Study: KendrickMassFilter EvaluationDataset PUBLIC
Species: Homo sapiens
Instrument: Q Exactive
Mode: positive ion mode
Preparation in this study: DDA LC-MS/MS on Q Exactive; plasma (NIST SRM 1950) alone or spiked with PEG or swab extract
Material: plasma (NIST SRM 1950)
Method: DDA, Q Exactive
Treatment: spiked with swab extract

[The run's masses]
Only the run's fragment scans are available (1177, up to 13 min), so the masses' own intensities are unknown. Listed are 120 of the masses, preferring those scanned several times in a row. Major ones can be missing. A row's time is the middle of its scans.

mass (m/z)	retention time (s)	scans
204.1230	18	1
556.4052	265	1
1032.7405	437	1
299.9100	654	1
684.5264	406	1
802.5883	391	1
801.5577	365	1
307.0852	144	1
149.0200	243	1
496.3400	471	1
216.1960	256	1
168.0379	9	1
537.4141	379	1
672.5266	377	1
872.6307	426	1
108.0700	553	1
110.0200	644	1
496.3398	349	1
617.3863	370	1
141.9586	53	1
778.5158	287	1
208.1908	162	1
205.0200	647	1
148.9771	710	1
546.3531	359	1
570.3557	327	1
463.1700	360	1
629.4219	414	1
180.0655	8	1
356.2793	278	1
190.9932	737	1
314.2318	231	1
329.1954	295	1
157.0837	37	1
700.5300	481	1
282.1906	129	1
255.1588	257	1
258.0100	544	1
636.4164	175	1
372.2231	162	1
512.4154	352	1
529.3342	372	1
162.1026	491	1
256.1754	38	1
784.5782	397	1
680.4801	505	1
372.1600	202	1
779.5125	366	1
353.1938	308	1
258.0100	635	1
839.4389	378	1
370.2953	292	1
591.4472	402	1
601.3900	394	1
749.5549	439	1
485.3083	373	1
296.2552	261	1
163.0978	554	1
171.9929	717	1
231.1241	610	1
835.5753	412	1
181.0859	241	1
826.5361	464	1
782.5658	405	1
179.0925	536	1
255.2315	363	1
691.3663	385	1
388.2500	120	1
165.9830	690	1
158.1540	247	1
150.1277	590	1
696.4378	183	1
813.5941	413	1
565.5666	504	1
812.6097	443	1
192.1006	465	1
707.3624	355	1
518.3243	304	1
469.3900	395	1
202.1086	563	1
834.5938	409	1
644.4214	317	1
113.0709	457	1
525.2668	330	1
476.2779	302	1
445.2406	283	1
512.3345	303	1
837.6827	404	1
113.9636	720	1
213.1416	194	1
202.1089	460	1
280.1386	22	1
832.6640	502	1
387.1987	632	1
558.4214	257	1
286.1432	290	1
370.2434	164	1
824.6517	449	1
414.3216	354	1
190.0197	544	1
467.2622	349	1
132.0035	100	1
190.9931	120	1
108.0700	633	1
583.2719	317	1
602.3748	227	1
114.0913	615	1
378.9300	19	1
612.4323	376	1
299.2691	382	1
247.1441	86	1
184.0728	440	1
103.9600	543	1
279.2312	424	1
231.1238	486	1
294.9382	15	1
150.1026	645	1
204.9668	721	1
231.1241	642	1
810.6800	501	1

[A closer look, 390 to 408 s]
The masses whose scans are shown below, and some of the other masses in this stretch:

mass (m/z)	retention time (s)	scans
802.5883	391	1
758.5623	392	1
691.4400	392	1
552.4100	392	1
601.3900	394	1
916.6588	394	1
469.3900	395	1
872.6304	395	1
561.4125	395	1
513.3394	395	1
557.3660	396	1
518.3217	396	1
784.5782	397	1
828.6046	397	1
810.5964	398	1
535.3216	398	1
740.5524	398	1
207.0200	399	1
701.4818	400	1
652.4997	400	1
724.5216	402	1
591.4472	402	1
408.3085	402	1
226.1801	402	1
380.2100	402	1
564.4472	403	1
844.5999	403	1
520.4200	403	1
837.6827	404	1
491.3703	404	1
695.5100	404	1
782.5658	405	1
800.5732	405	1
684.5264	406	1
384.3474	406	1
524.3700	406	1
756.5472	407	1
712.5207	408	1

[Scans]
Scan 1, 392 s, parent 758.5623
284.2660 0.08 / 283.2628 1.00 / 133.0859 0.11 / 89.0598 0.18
[M+NH4]+ of C38H76O13; a weak lead is CCCCCCCCCCCCCCCC(=O)OCCOCCOCCOCCOCCOCCOCCOCCOCCOCCOCCO or something close to it. (p = 0.68).
Peak assignments:
- 283.2628 C18H35O2+
- 133.0859 C6H13O3+
- 89.0598 C4H9O2+

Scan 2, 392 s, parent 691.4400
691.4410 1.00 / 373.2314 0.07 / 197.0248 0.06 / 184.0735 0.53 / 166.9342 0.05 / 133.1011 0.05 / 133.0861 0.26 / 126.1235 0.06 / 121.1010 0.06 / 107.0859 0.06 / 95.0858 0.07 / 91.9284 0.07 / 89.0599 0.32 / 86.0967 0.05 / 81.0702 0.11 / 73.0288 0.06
Low-mass fragments fit 133.1011 C10H13+, 133.0861 C6H13O3+, 121.1010 C9H13+, 107.0859 C8H11+, 95.0858 C7H11+, 89.0599 C4H9O2+, 86.0967 C5H12N+, 81.0702 C6H9+, 73.0288 C3H5O2+. Often a marker: 133.0861 (polyethylene glycol unit), 89.0599 (polyethylene glycol unit); isomers are possible. Formula: undetermined. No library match.

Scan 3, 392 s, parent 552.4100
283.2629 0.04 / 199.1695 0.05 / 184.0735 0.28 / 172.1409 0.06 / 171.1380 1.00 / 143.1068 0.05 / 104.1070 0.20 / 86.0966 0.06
Tentative composition C28H58NO9+. Another ion of the same compound would help confirm this. (p = 0.72).
Peak assignments:
- 283.2629 C18H35O2+
- 199.1695 C12H23O2+
- 171.1380 C10H19O2+
- 143.1068 C8H15O2+

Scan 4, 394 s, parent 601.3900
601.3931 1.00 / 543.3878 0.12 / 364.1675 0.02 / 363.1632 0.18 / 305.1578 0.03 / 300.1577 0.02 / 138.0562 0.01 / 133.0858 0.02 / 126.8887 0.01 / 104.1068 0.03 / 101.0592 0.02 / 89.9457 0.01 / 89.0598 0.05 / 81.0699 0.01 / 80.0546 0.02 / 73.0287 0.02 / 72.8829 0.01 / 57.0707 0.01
[M+Na]+ of C30H58O10; a weak lead is CCCCCCCCCCCCCCCC(=O)OCCOCCOCCOCCOCCOCCOCC(=O)O or something close to it. (p = 0.68).
Peak assignments:
- 601.3931 C30H58NaO10+ (precursor)
- 363.1632 C14H28NaO9+
- 305.1578 C12H26NaO7+
- 133.0858 C6H13O3+
- 101.0592 C5H9O2+
- 89.0598 C4H9O2+
- 81.0699 C6H9+
- 73.0287 C3H5O2+
- 57.0707 C4H9+

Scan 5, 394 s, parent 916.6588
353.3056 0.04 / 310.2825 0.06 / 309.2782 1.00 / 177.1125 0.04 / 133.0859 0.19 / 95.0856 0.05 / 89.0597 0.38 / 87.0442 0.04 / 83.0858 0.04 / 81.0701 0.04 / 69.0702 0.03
Likely CCCCCCCCC=CCCCCCCCC(=O)OCCOCCOCCOCCOCCOCCOCCOCCOCCOCCOCCOCCOCCOCCO or a close isomer (C46H90O16, [M+NH4]+). (p = 0.74).
Peak assignments:
- 309.2782 C20H37O2+
- 177.1125 C8H17O4+
- 133.0859 C6H13O3+
- 95.0856 C7H11+
- 89.0597 C4H9O2+
- 83.0858 C6H11+
- 81.0701 C6H9+

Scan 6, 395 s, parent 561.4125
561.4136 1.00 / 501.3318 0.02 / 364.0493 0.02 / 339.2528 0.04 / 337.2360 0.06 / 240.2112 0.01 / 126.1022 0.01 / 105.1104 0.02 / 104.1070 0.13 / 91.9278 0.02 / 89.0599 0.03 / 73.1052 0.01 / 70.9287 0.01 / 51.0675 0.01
Low-mass fragments fit 126.1022 C6H12N3+, 104.1070 C5H14NO+, 89.0599 C4H9O2+. Often a marker: 104.1070 (choline), 89.0599 (polyethylene glycol unit); isomers are possible. Formula: undetermined. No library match.

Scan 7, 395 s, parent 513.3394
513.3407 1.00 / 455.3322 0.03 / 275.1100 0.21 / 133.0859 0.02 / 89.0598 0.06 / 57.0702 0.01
Likely CCCCCCCCCCCCCCCC(=O)OCCOCCOCCOCCOCC(=O)O or a close isomer (C26H50O8, [M+Na]+). (p = 0.75). Likely class: Carboxylic acids and derivatives.
Peak assignments:
- 513.3407 C26H50NaO8+ (precursor)
- 275.1100 C10H20NaO7+
- 133.0859 C6H13O3+
- 89.0598 C4H9O2+

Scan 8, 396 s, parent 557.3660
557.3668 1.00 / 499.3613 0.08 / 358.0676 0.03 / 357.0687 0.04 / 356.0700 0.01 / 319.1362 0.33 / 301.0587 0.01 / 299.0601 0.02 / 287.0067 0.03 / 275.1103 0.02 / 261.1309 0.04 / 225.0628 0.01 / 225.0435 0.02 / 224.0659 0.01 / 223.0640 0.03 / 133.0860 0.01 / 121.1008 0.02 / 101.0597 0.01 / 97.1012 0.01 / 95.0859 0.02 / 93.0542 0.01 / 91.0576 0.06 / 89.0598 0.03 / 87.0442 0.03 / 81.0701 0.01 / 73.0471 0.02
Low-mass fragments fit 121.1008 C9H13+, 95.0859 C7H11+, 89.0598 C4H9O2+, 87.0442 C4H7O2+. Formula: undetermined. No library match.

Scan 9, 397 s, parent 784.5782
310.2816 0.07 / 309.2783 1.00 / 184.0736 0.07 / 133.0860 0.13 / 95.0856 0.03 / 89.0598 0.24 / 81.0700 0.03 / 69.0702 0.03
Ion C40H82NO13+, likely [M+NH4]+ of C40H78O13; structure open. (p = 0.98).
Candidates for C40H78O13 [M+NH4]+, with the chance of each:
- CCCCCCCCC=CCCCCCCCC(=O)OCCOCCOCCOCCOCCOCCOCCOCCOCCOCCOCCO (in silico) 0.20
- other 0.80
Peak assignments:
- 309.2783 C20H37O2+
- 133.0860 C6H13O3+
- 89.0598 C4H9O2+

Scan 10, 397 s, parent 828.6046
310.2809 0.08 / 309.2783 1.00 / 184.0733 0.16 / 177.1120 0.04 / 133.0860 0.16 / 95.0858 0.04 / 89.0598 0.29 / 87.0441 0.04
[M+NH4]+ of C42H82O14; a weak lead is CCCCCCCCC=CCCCCCCCC(=O)OCCOCCOCCOCCOCCOCCOCCOCCOCCOCCOCCOCCO or something close to it. (p = 0.68).
Peak assignments:
- 309.2783 C20H37O2+
- 177.1120 C8H17O4+
- 133.0860 C6H13O3+
- 89.0598 C4H9O2+

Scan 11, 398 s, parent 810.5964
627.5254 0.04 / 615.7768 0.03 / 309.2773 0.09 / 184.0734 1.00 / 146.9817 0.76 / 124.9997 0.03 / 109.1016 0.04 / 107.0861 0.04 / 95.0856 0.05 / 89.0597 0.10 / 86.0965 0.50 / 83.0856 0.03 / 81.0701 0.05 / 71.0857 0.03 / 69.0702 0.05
Low-mass fragments fit 89.0597 C4H9O2+, 86.0965 C5H12N+, 81.0701 C6H9+. Formula: undetermined. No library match.

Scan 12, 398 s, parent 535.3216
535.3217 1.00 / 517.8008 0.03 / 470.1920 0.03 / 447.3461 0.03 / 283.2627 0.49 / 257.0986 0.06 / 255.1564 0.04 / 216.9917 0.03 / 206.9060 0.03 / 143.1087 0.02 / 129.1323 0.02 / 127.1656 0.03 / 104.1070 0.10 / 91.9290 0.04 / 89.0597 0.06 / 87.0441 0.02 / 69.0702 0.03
Comes out with scan 7, and together they fit one molecule, C26H50O8, as [M+Na]+ there and [M+2Na-H]+ here. Without that clue: Low-mass fragments fit 104.1070 C5H14NO+, 89.0597 C4H9O2+, 87.0441 C4H7O2+, 69.0702 C5H9+. Often a marker: 104.1070 (choline); isomers are possible. Formula: undetermined. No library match.

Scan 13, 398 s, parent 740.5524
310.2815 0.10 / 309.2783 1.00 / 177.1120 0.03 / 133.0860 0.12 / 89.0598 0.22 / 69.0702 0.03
Ion C38H78NO12+, likely [M+NH4]+ of C38H74O12; structure open. (p = 1.00). Likely class: Fatty Acyls.
Candidates for C38H74O12 [M+NH4]+, with the chance of each:
- CCCCCCCCC=CCCCCCCCC(=O)OCCOCCOCCOCCOCCOCCOCCOCCOCCOCCO (in silico) 0.22
- other 0.78
Peak assignments:
- 309.2783 C20H37O2+
- 133.0860 C6H13O3+
- 89.0598 C4H9O2+

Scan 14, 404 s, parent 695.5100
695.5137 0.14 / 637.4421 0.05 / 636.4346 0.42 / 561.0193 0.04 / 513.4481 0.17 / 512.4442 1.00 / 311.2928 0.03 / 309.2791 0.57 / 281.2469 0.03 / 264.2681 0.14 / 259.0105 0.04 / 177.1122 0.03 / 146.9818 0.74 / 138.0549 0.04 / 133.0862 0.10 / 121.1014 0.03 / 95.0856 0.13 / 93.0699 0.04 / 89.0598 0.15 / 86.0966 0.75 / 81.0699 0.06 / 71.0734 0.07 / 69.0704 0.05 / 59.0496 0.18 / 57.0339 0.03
Ion C37H73N2NaO6P+, likely [M+Na]+ of C37H73N2O6P; structure open. (p = 0.95). Likely class: Sphingolipids.
Peak assignments:
- 695.5137 C37H73N2NaO6P+ (precursor)
- 636.4346 C34H64NNaO6P+
- 512.4442 C32H59NNaO2+
- 309.2791 C20H37O2+
- 264.2681 C18H34N+
- 146.9818 C2H5NaO4P+
- 95.0856 C7H11+
- 93.0699 C7H9+
- 86.0966 C5H12N+
- 81.0699 C6H9+
- 69.0704 C5H9+
- 59.0496 C3H7O+

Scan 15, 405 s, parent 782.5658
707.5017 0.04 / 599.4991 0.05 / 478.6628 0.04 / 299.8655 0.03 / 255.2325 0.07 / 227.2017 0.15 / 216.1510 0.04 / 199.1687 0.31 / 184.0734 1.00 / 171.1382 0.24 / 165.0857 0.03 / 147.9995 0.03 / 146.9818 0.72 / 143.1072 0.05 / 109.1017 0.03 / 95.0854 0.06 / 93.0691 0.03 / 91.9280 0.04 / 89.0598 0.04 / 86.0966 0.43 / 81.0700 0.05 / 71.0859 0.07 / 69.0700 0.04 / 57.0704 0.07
Composition C42H82NNaO8P+; not identified further. (p = 0.95). Likely class: Glycerophospholipids.
Peak assignments:
- 255.2325 C16H31O2+
- 227.2017 C14H27O2+
- 199.1687 C12H23O2+
- 171.1382 C10H19O2+
- 146.9818 C2H5NaO4P+
- 143.1072 C8H15O2+
- 95.0854 C7H11+
- 86.0966 C5H12N+
- 81.0700 C6H9+
- 71.0859 C5H11+
- 57.0704 C4H9+

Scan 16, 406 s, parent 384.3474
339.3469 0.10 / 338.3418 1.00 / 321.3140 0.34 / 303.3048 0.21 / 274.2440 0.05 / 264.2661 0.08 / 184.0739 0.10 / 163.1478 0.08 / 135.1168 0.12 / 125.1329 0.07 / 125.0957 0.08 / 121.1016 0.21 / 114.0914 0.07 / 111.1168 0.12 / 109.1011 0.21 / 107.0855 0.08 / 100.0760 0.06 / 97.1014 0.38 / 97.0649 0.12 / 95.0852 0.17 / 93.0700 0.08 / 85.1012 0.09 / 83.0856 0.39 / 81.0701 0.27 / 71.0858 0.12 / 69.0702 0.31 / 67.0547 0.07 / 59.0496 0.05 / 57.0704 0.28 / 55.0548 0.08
Ion C23H46NO3+, likely [M+H]+ of C23H45NO3; structure open. (p = 0.93).
Candidates for C23H45NO3 [M+H]+, with the chance of each:
- 23-amino-23-oxotricosanoic acid, NC(=O)CCCCCCCCCCCCCCCCCCCCCC(=O)O 0.14
- other 0.86
Peak assignments:
- 338.3418 C22H44NO+
- 303.3048 C22H39+
- 163.1478 C12H19+
- 135.1168 C10H15+
- 125.1329 C9H17+
- 125.0957 C8H13O+
- 121.1016 C9H13+
- 114.0914 C6H12NO+
- 111.1168 C8H15+
- 109.1011 C8H13+
- 107.0855 C8H11+
- 100.0760 C5H10NO+
- 97.1014 C7H13+
- 97.0649 C6H9O+
- 95.0852 C7H11+
- 93.0700 C7H9+
- 85.1012 C6H13+
- 83.0856 C6H11+
- 81.0701 C6H9+
- 71.0858 C5H11+
- 69.0702 C5H9+
- 67.0547 C5H7+
- 59.0496 C3H7O+
- 57.0704 C4H9+
- 55.0548 C4H7+

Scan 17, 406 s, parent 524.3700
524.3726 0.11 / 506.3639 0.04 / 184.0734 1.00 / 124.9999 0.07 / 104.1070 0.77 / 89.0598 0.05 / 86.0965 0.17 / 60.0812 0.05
Fragments are those of a lysophosphatidylcholine. Mass fits LPC 18:0, C26H54NO7P, as [M+H]+. Branching and the place of the chain on the backbone are not determined.
Peak assignments:
- 524.3726 C26H55NO7P+ (precursor)
- 184.0734 C5H15NO4P+
- 124.9999 C2H6O4P+
- 104.1070 C5H14NO+
- 86.0965 C5H12N+
- 60.0812 C3H10N+

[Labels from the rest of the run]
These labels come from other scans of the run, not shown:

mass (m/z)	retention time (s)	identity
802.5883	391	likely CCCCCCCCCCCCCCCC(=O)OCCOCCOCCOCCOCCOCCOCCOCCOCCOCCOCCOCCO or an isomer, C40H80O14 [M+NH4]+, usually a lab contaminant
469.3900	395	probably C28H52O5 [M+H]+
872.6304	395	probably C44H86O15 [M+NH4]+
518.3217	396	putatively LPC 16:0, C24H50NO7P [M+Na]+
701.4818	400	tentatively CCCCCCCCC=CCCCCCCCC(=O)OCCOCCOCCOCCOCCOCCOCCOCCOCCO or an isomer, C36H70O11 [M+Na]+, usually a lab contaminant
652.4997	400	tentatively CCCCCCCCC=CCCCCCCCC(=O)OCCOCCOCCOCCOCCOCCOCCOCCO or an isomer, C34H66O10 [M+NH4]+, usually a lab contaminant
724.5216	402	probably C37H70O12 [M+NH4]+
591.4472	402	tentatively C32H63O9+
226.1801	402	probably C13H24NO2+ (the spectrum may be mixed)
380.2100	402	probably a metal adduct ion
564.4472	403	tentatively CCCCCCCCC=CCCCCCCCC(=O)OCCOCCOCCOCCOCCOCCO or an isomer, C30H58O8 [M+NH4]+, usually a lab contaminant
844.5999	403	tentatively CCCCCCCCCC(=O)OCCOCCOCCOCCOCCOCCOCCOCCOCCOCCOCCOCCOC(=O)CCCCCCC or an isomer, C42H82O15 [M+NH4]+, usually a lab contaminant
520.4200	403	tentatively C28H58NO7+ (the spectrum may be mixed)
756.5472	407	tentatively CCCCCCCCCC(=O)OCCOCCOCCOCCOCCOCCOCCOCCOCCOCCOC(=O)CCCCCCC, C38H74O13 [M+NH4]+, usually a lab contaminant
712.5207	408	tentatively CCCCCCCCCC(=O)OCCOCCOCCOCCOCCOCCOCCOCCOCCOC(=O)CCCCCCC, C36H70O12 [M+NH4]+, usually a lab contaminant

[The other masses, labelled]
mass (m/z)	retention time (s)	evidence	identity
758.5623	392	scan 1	tentatively CCCCCCCCCCCCCCCC(=O)OCCOCCOCCOCCOCCOCCOCCOCCOCCOCCOCCO or an isomer, C38H76O13 [M+NH4]+, usually a lab contaminant
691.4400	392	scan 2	unknown
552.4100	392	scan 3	tentatively C28H58NO9+
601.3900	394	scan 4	tentatively CCCCCCCCCCCCCCCC(=O)OCCOCCOCCOCCOCCOCCOCC(=O)O or an isomer, C30H58O10 [M+Na]+, usually a lab contaminant
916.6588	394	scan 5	likely CCCCCCCCC=CCCCCCCCC(=O)OCCOCCOCCOCCOCCOCCOCCOCCOCCOCCOCCOCCOCCOCCO or an isomer, C46H90O16 [M+NH4]+, usually a lab contaminant
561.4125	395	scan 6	unknown
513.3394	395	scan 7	likely CCCCCCCCCCCCCCCC(=O)OCCOCCOCCOCCOCC(=O)O or an isomer, C26H50O8 [M+Na]+, usually a lab contaminant
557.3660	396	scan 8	unknown
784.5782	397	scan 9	probably C40H78O13 [M+NH4]+
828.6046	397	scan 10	tentatively CCCCCCCCC=CCCCCCCCC(=O)OCCOCCOCCOCCOCCOCCOCCOCCOCCOCCOCCOCCO or an isomer, C42H82O14 [M+NH4]+, usually a lab contaminant
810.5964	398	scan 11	unknown
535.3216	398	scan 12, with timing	probably [M+2Na-H]+ of the molecule that gives 513.3394 (likely CCCCCCCCCCCCCCCC(=O)OCCOCCOCCOCCOCC(=O)O or an isomer), usually a lab contaminant
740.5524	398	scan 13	probably C38H74O12 [M+NH4]+
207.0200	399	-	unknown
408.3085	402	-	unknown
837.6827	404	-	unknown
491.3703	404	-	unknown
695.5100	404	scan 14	probably C37H73N2O6P [M+Na]+
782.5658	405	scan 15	C42H82NNaO8P+
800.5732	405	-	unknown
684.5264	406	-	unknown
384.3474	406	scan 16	probably C23H45NO3 [M+H]+
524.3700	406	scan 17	LPC 18:0, C26H54NO7P [M+H]+

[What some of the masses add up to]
- At 395 s, 2 masses probably come from one molecule, likely CCCCCCCCCCCCCCCC(=O)OCCOCCOCCOCCOCC(=O)O or an isomer (C26H50O8), usually a lab contaminant: 513.3394 [M+Na]+ and 535.3216 [M+2Na-H]+.